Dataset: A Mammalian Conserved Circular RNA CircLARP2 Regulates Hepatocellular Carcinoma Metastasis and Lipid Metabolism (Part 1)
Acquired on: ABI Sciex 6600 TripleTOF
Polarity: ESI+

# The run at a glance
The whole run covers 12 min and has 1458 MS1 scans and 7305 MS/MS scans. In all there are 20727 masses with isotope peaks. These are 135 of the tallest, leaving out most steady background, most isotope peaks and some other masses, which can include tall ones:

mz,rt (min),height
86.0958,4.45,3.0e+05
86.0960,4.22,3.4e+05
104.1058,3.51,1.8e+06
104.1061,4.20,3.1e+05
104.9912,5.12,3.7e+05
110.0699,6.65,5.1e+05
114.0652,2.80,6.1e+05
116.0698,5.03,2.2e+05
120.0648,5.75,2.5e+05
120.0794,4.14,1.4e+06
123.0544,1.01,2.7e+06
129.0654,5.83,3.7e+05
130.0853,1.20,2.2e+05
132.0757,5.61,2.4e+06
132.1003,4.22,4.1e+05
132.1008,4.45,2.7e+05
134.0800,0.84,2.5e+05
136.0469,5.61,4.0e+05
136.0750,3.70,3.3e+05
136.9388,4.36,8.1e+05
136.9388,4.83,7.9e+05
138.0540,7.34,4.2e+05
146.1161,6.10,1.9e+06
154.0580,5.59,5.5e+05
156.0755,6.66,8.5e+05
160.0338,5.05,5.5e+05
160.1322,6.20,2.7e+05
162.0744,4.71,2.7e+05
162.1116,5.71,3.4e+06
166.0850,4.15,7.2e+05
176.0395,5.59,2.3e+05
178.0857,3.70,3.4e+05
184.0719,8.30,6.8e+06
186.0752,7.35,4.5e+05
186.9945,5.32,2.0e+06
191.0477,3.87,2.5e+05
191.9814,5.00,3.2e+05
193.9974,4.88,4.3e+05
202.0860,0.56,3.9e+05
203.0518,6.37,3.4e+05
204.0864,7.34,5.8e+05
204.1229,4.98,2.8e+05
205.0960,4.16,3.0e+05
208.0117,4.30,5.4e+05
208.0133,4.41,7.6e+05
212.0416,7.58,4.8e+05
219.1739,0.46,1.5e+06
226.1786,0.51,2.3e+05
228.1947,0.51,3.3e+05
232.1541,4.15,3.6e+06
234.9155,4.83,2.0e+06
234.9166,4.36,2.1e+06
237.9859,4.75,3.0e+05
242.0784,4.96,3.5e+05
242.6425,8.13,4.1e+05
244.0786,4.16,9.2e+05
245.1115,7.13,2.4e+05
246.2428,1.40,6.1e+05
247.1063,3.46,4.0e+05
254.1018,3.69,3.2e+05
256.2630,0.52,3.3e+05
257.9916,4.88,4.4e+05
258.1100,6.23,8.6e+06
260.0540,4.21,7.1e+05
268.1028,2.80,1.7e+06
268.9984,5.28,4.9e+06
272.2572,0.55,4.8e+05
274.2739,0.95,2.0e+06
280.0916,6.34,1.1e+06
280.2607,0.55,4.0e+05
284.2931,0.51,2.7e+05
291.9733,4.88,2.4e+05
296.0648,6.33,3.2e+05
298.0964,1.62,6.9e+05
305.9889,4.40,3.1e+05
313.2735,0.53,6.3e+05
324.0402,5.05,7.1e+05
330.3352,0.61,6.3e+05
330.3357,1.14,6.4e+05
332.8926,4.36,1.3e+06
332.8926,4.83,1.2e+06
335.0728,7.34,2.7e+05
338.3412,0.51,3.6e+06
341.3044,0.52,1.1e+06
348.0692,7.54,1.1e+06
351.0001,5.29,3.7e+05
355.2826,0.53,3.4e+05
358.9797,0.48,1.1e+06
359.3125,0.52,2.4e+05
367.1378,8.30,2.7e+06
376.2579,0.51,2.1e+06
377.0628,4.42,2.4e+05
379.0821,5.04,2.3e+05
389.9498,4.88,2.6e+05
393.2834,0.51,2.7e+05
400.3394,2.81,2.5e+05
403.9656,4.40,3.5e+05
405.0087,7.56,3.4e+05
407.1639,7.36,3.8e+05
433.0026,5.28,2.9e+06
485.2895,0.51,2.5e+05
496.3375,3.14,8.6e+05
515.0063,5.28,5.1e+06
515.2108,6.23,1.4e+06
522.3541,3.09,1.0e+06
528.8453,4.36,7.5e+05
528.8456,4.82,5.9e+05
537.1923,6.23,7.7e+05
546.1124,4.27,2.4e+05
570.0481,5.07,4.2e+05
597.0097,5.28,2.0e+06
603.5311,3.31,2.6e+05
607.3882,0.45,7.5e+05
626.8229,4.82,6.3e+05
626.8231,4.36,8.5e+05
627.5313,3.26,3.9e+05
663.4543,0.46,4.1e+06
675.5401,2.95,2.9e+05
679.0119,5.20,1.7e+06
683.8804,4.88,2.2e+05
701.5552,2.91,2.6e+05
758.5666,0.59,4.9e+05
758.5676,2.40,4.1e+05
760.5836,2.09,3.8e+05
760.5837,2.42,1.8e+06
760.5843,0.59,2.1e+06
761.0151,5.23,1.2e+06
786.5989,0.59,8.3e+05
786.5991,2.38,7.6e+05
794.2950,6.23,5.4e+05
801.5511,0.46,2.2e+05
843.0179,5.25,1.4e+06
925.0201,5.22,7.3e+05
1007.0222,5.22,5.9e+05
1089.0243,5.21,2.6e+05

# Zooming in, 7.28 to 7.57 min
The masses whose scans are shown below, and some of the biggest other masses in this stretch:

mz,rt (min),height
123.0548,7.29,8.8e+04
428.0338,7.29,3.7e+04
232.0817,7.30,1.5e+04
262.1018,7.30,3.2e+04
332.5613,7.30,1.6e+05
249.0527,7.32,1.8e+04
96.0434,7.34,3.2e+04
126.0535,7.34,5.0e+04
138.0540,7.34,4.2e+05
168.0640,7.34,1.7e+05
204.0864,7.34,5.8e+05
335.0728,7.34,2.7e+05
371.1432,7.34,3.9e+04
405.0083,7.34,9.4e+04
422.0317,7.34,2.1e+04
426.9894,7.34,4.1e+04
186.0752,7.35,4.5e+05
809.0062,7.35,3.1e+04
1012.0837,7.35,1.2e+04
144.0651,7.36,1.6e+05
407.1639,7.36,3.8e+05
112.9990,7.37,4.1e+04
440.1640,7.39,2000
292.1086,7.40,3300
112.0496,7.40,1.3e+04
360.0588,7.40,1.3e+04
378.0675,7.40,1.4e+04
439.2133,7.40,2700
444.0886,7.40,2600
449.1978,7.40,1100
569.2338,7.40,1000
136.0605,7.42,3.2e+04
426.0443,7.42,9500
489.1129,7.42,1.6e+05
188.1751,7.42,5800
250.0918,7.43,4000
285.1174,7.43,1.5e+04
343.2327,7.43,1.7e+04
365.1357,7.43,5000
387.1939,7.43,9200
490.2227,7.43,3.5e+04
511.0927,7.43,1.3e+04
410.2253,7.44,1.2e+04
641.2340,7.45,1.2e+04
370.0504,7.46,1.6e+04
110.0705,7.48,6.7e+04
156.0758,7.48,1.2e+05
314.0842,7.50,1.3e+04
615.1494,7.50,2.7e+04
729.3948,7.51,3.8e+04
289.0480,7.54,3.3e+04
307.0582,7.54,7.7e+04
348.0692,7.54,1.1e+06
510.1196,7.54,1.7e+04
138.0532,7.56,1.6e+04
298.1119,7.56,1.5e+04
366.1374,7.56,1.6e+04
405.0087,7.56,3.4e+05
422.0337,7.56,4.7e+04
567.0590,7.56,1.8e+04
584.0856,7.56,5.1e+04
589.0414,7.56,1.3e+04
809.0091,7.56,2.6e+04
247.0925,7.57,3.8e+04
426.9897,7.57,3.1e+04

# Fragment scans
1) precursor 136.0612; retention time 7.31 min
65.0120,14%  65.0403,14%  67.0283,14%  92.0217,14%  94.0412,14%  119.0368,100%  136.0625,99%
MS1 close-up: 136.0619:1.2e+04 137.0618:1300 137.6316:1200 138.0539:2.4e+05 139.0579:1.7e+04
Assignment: Composition C5H6N5+; not identified further. This scan alone may not settle the call.

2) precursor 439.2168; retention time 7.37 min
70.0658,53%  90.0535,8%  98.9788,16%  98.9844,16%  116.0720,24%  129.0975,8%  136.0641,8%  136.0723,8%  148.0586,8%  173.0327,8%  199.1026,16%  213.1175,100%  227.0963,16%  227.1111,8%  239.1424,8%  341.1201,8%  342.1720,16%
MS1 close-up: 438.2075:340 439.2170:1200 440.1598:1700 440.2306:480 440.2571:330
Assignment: C20H31N4O7+; most likely C20H30N4O7 as [M+H]+. No structure assigned. (p = 0.77).
Assigned peaks: 239.1424 = C17H19O+; 227.1111 = C8H19O7+; 227.0963 = C5H15N4O6+; 213.1175 = C5H17N4O5+; 199.1026 = C4H15N4O5+; 173.0327 = C9H5N2O2+; 136.0723 = C3H10N3O3+; 70.0658 = C4H8N+
Chance of each structure for C20H30N4O7 [M+H]+: O=C(O)CCC(NC(=O)C1CCCN1)C(=O)N1CCCC1C(=O)N1CCCC1C(=O)O (in silico) (0.11); NC(CCC(=O)O)C(=O)N1CCCC1C(=O)N1CCCC1C(=O)N1CCCC1C(=O)O (in silico) (0.08); something else (0.81)

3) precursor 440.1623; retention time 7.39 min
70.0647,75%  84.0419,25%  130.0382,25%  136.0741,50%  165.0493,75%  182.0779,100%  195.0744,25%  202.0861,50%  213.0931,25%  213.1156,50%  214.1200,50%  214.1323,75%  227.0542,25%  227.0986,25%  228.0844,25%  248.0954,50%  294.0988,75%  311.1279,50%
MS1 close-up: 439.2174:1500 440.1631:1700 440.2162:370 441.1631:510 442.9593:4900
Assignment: C19H26N3O9+; most likely C19H25N3O9 as [M+H]+. No structure assigned. This scan alone may not settle the call. (p = 0.72).
Assigned peaks: 228.0844 = C10H14NO5+; 227.0542 = C10H11O6+; 214.1323 = C13H16N3+; 202.0861 = C12H12NO2+; 195.0744 = C9H11N2O3+; 165.0493 = C4H9N2O5+; 136.0741 = C8H10NO+; 70.0647 = C4H8N+
Chance of each structure for C19H25N3O9 [M+H]+: Glu-Glu-Tyr, NC(CCC(=O)O)C(=O)NC(CCC(=O)O)C(=O)NC(Cc1ccc(O)cc1)C(=O)O (0.10); NC(CCC(=O)NC(CCC(=O)O)C(=O)NC(Cc1ccc(O)cc1)C(=O)O)C(=O)O (in silico) (0.04); NC(CCC(=O)NC(CCC(=O)NC(Cc1ccc(O)cc1)C(=O)O)C(=O)O)C(=O)O (in silico) (0.03); something else (0.83)

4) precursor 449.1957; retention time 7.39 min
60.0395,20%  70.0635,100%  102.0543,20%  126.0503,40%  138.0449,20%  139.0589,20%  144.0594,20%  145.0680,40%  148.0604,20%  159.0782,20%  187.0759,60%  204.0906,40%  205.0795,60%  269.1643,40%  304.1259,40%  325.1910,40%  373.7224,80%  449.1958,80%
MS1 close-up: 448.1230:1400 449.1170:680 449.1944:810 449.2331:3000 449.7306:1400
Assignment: Small ions: 102.0543 C4H8NO2+, 70.0635 C4H8N+. Commonly read as 70.0635 (proline immonium), though other structures fit. The spectrum may be mixed.

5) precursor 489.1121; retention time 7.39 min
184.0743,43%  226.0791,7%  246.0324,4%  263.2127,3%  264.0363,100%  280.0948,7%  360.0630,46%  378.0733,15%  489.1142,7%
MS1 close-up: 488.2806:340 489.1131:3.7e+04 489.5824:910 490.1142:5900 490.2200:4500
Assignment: Putatively Citicoline (C14H27N4O11P2, [M]+): C[N+](C)(C)CCOP(=O)(O)OP(=O)(O)OCC1OC(n2ccc(N)nc2=O)C(O)C1O Isomers are not excluded. Compound class: Nucleosides, nucleotides, and analogues / Pyrimidine nucleotides.

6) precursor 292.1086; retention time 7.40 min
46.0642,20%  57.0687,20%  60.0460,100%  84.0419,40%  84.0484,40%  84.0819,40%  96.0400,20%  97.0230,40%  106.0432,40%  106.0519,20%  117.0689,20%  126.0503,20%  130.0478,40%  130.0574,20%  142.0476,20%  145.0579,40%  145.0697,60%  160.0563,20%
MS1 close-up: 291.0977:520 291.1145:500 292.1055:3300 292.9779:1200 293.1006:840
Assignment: Neutral losses: C6H10O5 to 130.0574. Small ions: 84.0819 C5H10N+, 57.0687 C4H9+, 46.0642 C2H8N+. Commonly read as 84.0819 (lysine or pipecolate immonium), though other structures fit.

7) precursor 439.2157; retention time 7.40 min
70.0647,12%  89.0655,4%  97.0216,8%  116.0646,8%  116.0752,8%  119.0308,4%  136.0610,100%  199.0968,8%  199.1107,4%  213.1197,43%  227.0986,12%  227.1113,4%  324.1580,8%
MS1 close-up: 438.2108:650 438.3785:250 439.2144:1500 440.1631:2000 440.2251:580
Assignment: C20H31N4O7+; most likely C20H30N4O7 as [M+H]+. No structure assigned. This scan alone may not settle the call. (p = 0.78).
Assigned peaks: 227.1113 = C8H19O7+; 227.0986 = C5H15N4O6+; 213.1197 = C5H17N4O5+; 199.1107 = C14H15O+; 136.0610 = C4H10NO4+; 70.0647 = C4H8N+
Chance of each structure for C20H30N4O7 [M+H]+: O=C(O)CCC(NC(=O)C1CCCN1)C(=O)N1CCCC1C(=O)N1CCCC1C(=O)O (in silico) (0.08); NC(CCC(=O)O)C(=O)N1CCCC1C(=O)N1CCCC1C(=O)N1CCCC1C(=O)O (in silico) (0.06); something else (0.86)

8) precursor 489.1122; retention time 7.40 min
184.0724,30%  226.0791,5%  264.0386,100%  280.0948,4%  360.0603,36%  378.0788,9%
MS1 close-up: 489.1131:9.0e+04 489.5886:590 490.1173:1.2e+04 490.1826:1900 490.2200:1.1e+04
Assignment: Putatively Citicoline (C14H26N4O11P2, [M+H]+): C[N+](C)(C)CCOP(=O)([O-])OP(=O)(O)OCC1OC(n2ccc(N)nc2=O)C(O)C1O Isomers are not excluded. Compound class: Pyrimidine nucleotides.

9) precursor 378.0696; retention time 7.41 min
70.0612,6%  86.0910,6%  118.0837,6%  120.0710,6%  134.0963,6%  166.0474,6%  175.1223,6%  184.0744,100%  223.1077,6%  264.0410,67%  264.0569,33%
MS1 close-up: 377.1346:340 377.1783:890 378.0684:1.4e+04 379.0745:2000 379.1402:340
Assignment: Formula candidates: C12H17N3O9P+ 0.46. Small ions: 134.0963 C9H12N+.

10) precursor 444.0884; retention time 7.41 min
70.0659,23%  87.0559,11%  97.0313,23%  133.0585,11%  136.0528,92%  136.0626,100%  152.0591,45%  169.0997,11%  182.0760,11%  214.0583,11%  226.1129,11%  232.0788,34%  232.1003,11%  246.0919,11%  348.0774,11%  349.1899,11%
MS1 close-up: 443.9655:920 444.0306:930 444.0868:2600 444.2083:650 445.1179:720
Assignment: Small ions: 87.0559 C3H7N2O+, 70.0659 C4H8N+. Commonly read as 70.0659 (proline immonium), though other structures fit. The spectrum may be mixed.

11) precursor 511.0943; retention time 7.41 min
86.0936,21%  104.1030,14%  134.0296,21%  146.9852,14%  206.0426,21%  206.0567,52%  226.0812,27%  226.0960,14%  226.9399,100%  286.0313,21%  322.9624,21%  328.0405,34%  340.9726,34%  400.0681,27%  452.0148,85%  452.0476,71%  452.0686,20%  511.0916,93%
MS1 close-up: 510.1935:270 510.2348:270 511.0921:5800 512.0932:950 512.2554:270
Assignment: Elutes with scan 8, and the two masses fit one molecule, C14H26N4O11P2, as [M+H]+ there and [M+Na]+ here. Tentatively Citicoline, C[N+](C)(C)CCOP(=O)(O)OP(=O)([O-])OCC1OC(n2ccc(N)nc2=O)C(O)C1O (C14H26N4O11P2, [M+Na]+). (p = 0.56).
Assigned peaks: 511.0916 = C14H26N4NaO11P2+ precursor; 452.0476 = C13H21NNaO11P2+ (CH5N3 lost); 400.0681 = C11H20N3O9P2+ (C3H6NNaO2 lost)
Chance of each structure for C14H26N4O11P2 [M+Na]+: Citicoline, C[N+](C)(C)CCOP(=O)(O)OP(=O)([O-])OCC1OC(n2ccc(N)nc2=O)C(O)C1O (0.56); something else (0.44)

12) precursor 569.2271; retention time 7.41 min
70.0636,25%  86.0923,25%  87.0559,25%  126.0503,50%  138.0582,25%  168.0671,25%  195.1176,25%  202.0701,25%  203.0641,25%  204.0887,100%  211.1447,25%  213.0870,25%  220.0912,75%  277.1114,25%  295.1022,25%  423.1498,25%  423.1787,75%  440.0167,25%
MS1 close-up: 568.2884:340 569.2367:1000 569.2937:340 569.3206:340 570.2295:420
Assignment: Small ions: 87.0559 C3H7N2O+, 70.0636 C4H8N+. Commonly read as 70.0636 (proline immonium), though other structures fit.

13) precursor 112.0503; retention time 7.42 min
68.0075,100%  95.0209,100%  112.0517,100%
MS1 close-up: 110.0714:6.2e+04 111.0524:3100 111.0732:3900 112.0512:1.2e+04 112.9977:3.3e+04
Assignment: Composition C4H6N3O+; not identified further. This scan alone may not settle the call.

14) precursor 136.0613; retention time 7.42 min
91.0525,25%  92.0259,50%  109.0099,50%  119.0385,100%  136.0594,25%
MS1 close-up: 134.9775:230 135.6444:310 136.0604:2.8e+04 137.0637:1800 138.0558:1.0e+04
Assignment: Composition C5H6N5+; not identified further. This scan alone may not settle the call.

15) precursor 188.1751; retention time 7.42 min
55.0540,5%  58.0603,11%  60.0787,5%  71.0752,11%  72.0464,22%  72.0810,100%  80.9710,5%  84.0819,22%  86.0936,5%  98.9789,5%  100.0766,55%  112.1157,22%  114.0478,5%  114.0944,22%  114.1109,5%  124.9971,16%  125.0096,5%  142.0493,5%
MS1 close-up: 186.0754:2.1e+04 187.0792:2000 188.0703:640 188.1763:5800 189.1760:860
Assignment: Tentatively N1-Acetylspermidine, CC(=O)NCCCNCCCCN (C9H21N3O, [M+H]+). This scan alone may not settle the call. (p = 0.57).
Assigned peaks: 100.0766 = C5H10NO+ (C4H12N2 lost); 84.0819 = C5H10N+ (C4H12N2O lost); 72.0810 = C4H10N+ (C5H12N2O lost); 55.0540 = C4H7+ (C5H15N3O lost)
Chance of each structure for C9H21N3O [M+H]+: N1-Acetylspermidine, CC(=O)NCCCNCCCCN (0.57); N8-Acetylspermidine, CC(=O)NCCCCNCCCN (0.03); something else (0.40)

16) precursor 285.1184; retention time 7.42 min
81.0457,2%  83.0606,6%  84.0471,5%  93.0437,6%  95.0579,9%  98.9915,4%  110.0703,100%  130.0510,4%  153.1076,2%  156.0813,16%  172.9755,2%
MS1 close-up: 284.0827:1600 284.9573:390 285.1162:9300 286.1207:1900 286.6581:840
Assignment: C11H17N4O5+; most likely C11H16N4O5 as [M+H]+. No structure assigned. (p = 0.97). Likely class: Carboxylic acids and derivatives.
Assigned peaks: 110.0703 = C5H8N3+ (C6H9NO5 lost); 93.0437 = C5H5N2+ (C6H12N2O5 lost); 83.0606 = C4H7N2+
Chance of each structure for C11H16N4O5 [M+H]+: Glutamylhistidine, NC(CCC(=O)O)C(=O)NC(Cc1c[nH]cn1)C(=O)O (0.23); something else (0.77)

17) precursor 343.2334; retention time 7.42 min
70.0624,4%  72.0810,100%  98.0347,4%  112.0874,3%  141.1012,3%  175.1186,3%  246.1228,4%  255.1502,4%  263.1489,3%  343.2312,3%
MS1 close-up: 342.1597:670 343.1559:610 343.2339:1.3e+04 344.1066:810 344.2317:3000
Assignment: Best ion formula, uncertain: C16H31N4O4+. This spectrum alone may not be enough to confirm it. (p = 0.67).
Assigned peaks: 343.2312 = C16H31N4O4+ precursor; 98.0347 = C3H4N3O+; 72.0810 = C4H10N+
Chance of each structure for C16H30N4O4 [M+H]+: Lys-Val-Pro, CC(C)C(NC(=O)C(N)CCCCN)C(=O)N1CCCC1C(=O)O (0.42); something else (0.58)

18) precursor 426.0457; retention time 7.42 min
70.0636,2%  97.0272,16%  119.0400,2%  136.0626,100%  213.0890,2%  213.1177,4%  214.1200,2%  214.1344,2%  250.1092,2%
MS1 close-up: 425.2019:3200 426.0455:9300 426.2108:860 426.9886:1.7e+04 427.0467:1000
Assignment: C11H17N5O9PS+; most likely C11H16N5O9PS as [M+H]+. No structure assigned. This scan alone may not settle the call. (p = 0.80).
Chance of each structure for C11H16N5O9PS [M+H]+: CS(=O)(=O)OP(=O)(O)OCC1OC(n2cnc3c(N)ncnc32)C(O)C1O (in silico) (0.14); Nc1ncnc2c1ncn2C1OC(COP(=O)(O)CS(=O)(=O)O)C(O)C1O (0.03); something else (0.83)

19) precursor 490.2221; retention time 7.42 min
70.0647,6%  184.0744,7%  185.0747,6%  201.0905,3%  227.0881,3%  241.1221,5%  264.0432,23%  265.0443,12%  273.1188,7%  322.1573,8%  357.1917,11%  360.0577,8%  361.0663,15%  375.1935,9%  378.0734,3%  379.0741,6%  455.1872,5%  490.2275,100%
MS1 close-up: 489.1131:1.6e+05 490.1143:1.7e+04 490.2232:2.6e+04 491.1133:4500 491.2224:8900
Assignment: Neutral losses: H2O + NH3 to 455.1872. Small ions: 70.0647 C4H8N+. Commonly read as 70.0647 (proline immonium), though other structures fit.

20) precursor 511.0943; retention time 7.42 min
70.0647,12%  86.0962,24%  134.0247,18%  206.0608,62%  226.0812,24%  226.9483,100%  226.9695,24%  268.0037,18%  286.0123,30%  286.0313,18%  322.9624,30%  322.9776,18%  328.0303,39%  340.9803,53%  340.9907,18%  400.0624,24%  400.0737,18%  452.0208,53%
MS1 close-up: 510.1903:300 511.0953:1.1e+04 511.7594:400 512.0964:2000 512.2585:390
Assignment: Appears at about the same time as scan 8, and together they fit one molecule, C14H26N4O11P2, as [M+H]+ there and [M+Na]+ here. Going by this scan only: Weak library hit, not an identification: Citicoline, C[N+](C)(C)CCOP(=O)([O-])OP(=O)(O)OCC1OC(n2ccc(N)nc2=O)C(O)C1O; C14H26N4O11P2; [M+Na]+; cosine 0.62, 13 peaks. Neutral losses: C3H9N to 452.0208. Small ions: 86.0962 C5H12N+, 70.0647 C4H8N+. Commonly read as 86.0962 (leucine or isoleucine immonium), though other structures fit.

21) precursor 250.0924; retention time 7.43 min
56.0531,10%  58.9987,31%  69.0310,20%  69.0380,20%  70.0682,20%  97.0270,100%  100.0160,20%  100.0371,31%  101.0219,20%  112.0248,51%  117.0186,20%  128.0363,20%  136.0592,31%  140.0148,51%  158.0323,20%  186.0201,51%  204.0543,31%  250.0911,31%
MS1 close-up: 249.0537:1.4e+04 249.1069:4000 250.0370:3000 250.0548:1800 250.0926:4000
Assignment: Composition C10H12N5O3+; not identified further. Possibly formed in the source. (p = 0.95)

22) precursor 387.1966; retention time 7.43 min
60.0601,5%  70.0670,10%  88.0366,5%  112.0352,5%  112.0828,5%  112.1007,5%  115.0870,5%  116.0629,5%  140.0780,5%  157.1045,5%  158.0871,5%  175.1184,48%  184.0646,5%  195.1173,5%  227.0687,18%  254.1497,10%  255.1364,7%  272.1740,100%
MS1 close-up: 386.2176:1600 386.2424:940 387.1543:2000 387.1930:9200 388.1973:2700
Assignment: C15H27N6O6+; most likely C15H26N6O6 as [M+H]+. No structure assigned. This scan alone may not settle the call. (p = 0.89).
Assigned peaks: 255.1364 = C13H15N6+; 254.1497 = C12H20N3O3+ (C3H7N3O3 lost); 175.1184 = C6H15N4O2+; 115.0870 = C5H11N2O+
Chance of each structure for C15H26N6O6 [M+H]+: aspartylprolylarginine, NC(N)=NCCCC(NC(=O)C1CCCN1C(=O)C(N)CC(=O)O)C(=O)O (0.43); something else (0.57)

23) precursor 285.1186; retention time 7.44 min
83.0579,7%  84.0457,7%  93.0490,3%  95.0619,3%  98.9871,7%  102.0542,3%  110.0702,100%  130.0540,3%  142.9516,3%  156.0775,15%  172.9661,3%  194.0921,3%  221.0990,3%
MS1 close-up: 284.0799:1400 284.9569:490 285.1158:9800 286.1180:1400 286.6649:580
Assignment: Best ion formula, uncertain: C11H17N4O5+. This spectrum alone may not be enough to confirm it. (p = 0.78).
Assigned peaks: 110.0702 = C5H8N3+ (C6H9NO5 lost)
Chance of each structure for C11H16N4O5 [M+H]+: gamma-Glu-His, NC(CCC(=O)NC(Cc1cnc[nH]1)C(=O)O)C(=O)O (0.36); something else (0.64)

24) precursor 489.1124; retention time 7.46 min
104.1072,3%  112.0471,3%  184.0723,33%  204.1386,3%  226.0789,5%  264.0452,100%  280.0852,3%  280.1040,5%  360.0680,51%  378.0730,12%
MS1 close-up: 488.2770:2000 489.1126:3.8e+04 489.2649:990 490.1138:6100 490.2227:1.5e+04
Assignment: Neutral formula C14H26N4O11P2 ([M+H]+); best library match Citicoline, SMILES C[N+](C)(C)CCOP(=O)([O-])OP(=O)(O)OCC1OC(n2ccc(N)nc2=O)C(O)C1O. Belongs to Nucleosides, nucleotides, and analogues > Pyrimidine nucleotides.
Assigned peaks: 104.1072 = C5H14NO+ choline

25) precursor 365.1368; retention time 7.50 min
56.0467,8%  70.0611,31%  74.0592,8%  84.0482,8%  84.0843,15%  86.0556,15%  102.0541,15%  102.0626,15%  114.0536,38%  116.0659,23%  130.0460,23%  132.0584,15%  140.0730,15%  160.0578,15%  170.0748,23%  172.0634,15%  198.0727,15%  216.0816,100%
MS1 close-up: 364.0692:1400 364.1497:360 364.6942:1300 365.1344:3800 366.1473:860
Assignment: Small ions: 102.0541 C4H8NO2+, 74.0592 C3H8NO+.

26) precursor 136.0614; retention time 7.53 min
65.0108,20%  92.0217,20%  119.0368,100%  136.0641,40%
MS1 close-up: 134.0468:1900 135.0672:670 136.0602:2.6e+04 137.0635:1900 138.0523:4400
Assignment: Composition C5H6N5+; not identified further.

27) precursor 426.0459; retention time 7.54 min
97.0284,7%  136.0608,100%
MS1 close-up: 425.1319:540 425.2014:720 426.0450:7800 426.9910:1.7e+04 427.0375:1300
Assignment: C11H17N5O9PS+; most likely C11H16N5O9PS as [M+H]+. No structure assigned. (p = 0.86).
Assigned peaks: 97.0284 = C5H5O2+
Chance of each structure for C11H16N5O9PS [M+H]+: CS(=O)(=O)OP(=O)(O)OCC1OC(n2cnc3c(N)ncnc32)C(O)C1O (in silico) (0.19); Nc1ncnc2c1ncn2C1OC(COP(=O)(O)CS(=O)(=O)O)C(O)C1O (0.04); something else (0.77)

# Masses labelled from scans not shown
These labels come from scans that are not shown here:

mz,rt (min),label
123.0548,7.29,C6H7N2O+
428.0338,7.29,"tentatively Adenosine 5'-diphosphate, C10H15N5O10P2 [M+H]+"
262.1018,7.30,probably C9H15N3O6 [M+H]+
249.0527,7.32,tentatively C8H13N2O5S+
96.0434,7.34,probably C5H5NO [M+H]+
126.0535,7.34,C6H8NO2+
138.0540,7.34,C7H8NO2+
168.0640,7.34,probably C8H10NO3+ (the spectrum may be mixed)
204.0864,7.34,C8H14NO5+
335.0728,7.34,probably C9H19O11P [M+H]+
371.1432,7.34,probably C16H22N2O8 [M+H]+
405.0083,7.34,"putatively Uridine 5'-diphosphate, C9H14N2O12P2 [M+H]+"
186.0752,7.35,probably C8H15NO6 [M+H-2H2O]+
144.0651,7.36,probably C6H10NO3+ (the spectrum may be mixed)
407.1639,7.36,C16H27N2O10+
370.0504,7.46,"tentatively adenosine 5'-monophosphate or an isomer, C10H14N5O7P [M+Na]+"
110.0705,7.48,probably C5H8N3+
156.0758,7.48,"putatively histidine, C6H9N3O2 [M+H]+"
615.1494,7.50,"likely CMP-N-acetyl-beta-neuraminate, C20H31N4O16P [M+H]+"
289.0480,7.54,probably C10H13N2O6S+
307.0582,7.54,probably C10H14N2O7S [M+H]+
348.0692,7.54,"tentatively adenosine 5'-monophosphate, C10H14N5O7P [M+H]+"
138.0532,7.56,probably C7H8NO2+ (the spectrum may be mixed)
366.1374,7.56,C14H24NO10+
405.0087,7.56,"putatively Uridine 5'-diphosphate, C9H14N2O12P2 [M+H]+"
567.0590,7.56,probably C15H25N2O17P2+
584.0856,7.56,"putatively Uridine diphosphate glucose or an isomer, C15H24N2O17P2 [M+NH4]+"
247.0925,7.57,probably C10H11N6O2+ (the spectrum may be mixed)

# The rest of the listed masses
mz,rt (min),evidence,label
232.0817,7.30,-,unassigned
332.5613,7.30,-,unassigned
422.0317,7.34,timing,probably [M+NH4]+ of the molecule that gives 405.0083 (putatively Uridine 5'-diphosphate)
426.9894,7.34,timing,probably [M+Na]+ of the molecule that gives 405.0083 (putatively Uridine 5'-diphosphate)
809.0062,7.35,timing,probably [2M+H]+ of the molecule that gives 405.0083 (putatively Uridine 5'-diphosphate)
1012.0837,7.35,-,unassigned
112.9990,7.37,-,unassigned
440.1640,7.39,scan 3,probably C19H25N3O9 [M+H]+
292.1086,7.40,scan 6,unassigned
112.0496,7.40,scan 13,probably C4H6N3O+
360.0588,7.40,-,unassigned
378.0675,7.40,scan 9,unassigned
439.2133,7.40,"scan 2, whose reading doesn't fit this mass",unassigned
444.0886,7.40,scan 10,unassigned
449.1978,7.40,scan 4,unassigned
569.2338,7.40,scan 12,unassigned
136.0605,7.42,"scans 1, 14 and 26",probably C5H6N5+
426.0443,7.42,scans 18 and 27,probably C11H16N5O9PS [M+H]+
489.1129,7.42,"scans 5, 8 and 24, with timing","putatively Citicoline, C14H27N4O11P2 [M]+, though it may just be [M+H]+ of the molecule that gives 511.0927 (tentatively Citicoline)"
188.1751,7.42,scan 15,"tentatively N1-Acetylspermidine, C9H21N3O [M+H]+"
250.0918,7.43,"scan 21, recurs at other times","probably C10H12N5O3+ (perhaps background, or a peak's tail)"
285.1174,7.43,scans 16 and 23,probably C11H16N4O5 [M+H]+
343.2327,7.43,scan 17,tentatively C16H31N4O4+
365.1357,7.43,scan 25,unassigned
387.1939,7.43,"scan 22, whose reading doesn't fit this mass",unassigned
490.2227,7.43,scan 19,unassigned
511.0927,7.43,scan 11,"tentatively Citicoline, C14H26N4O11P2 [M+Na]+"
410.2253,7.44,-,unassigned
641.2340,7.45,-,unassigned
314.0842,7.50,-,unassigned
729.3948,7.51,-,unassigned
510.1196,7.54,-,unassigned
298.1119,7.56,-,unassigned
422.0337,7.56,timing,probably [M+NH4]+ of the molecule that gives 405.0087 (putatively Uridine 5'-diphosphate)
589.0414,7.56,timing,probably [M+Na]+ of the molecule that gives 584.0856 (putatively Uridine diphosphate glucose or an isomer)
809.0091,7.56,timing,probably [2M+H]+ of the molecule that gives 405.0087 (putatively Uridine 5'-diphosphate)
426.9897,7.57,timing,probably [M+Na]+ of the molecule that gives 405.0087 (putatively Uridine 5'-diphosphate)

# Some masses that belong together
- At 7.34 min, 4 masses probably come from one molecule, putatively Uridine 5'-diphosphate (C9H14N2O12P2): 405.0083 [M+H]+, 426.9894 [M+Na]+, 422.0317 [M+NH4]+ and 809.0062 [2M+H]+.
- At 7.56 min, 4 masses probably come from one molecule, putatively Uridine 5'-diphosphate (C9H14N2O12P2): 405.0087 [M+H]+, 426.9897 [M+Na]+, 422.0337 [M+NH4]+ and 809.0091 [2M+H]+.
- At 7.56 min, 2 masses probably come from one molecule, putatively Uridine diphosphate glucose or an isomer (C15H24N2O17P2): 584.0856 [M+NH4]+ and 589.0414 [M+Na]+.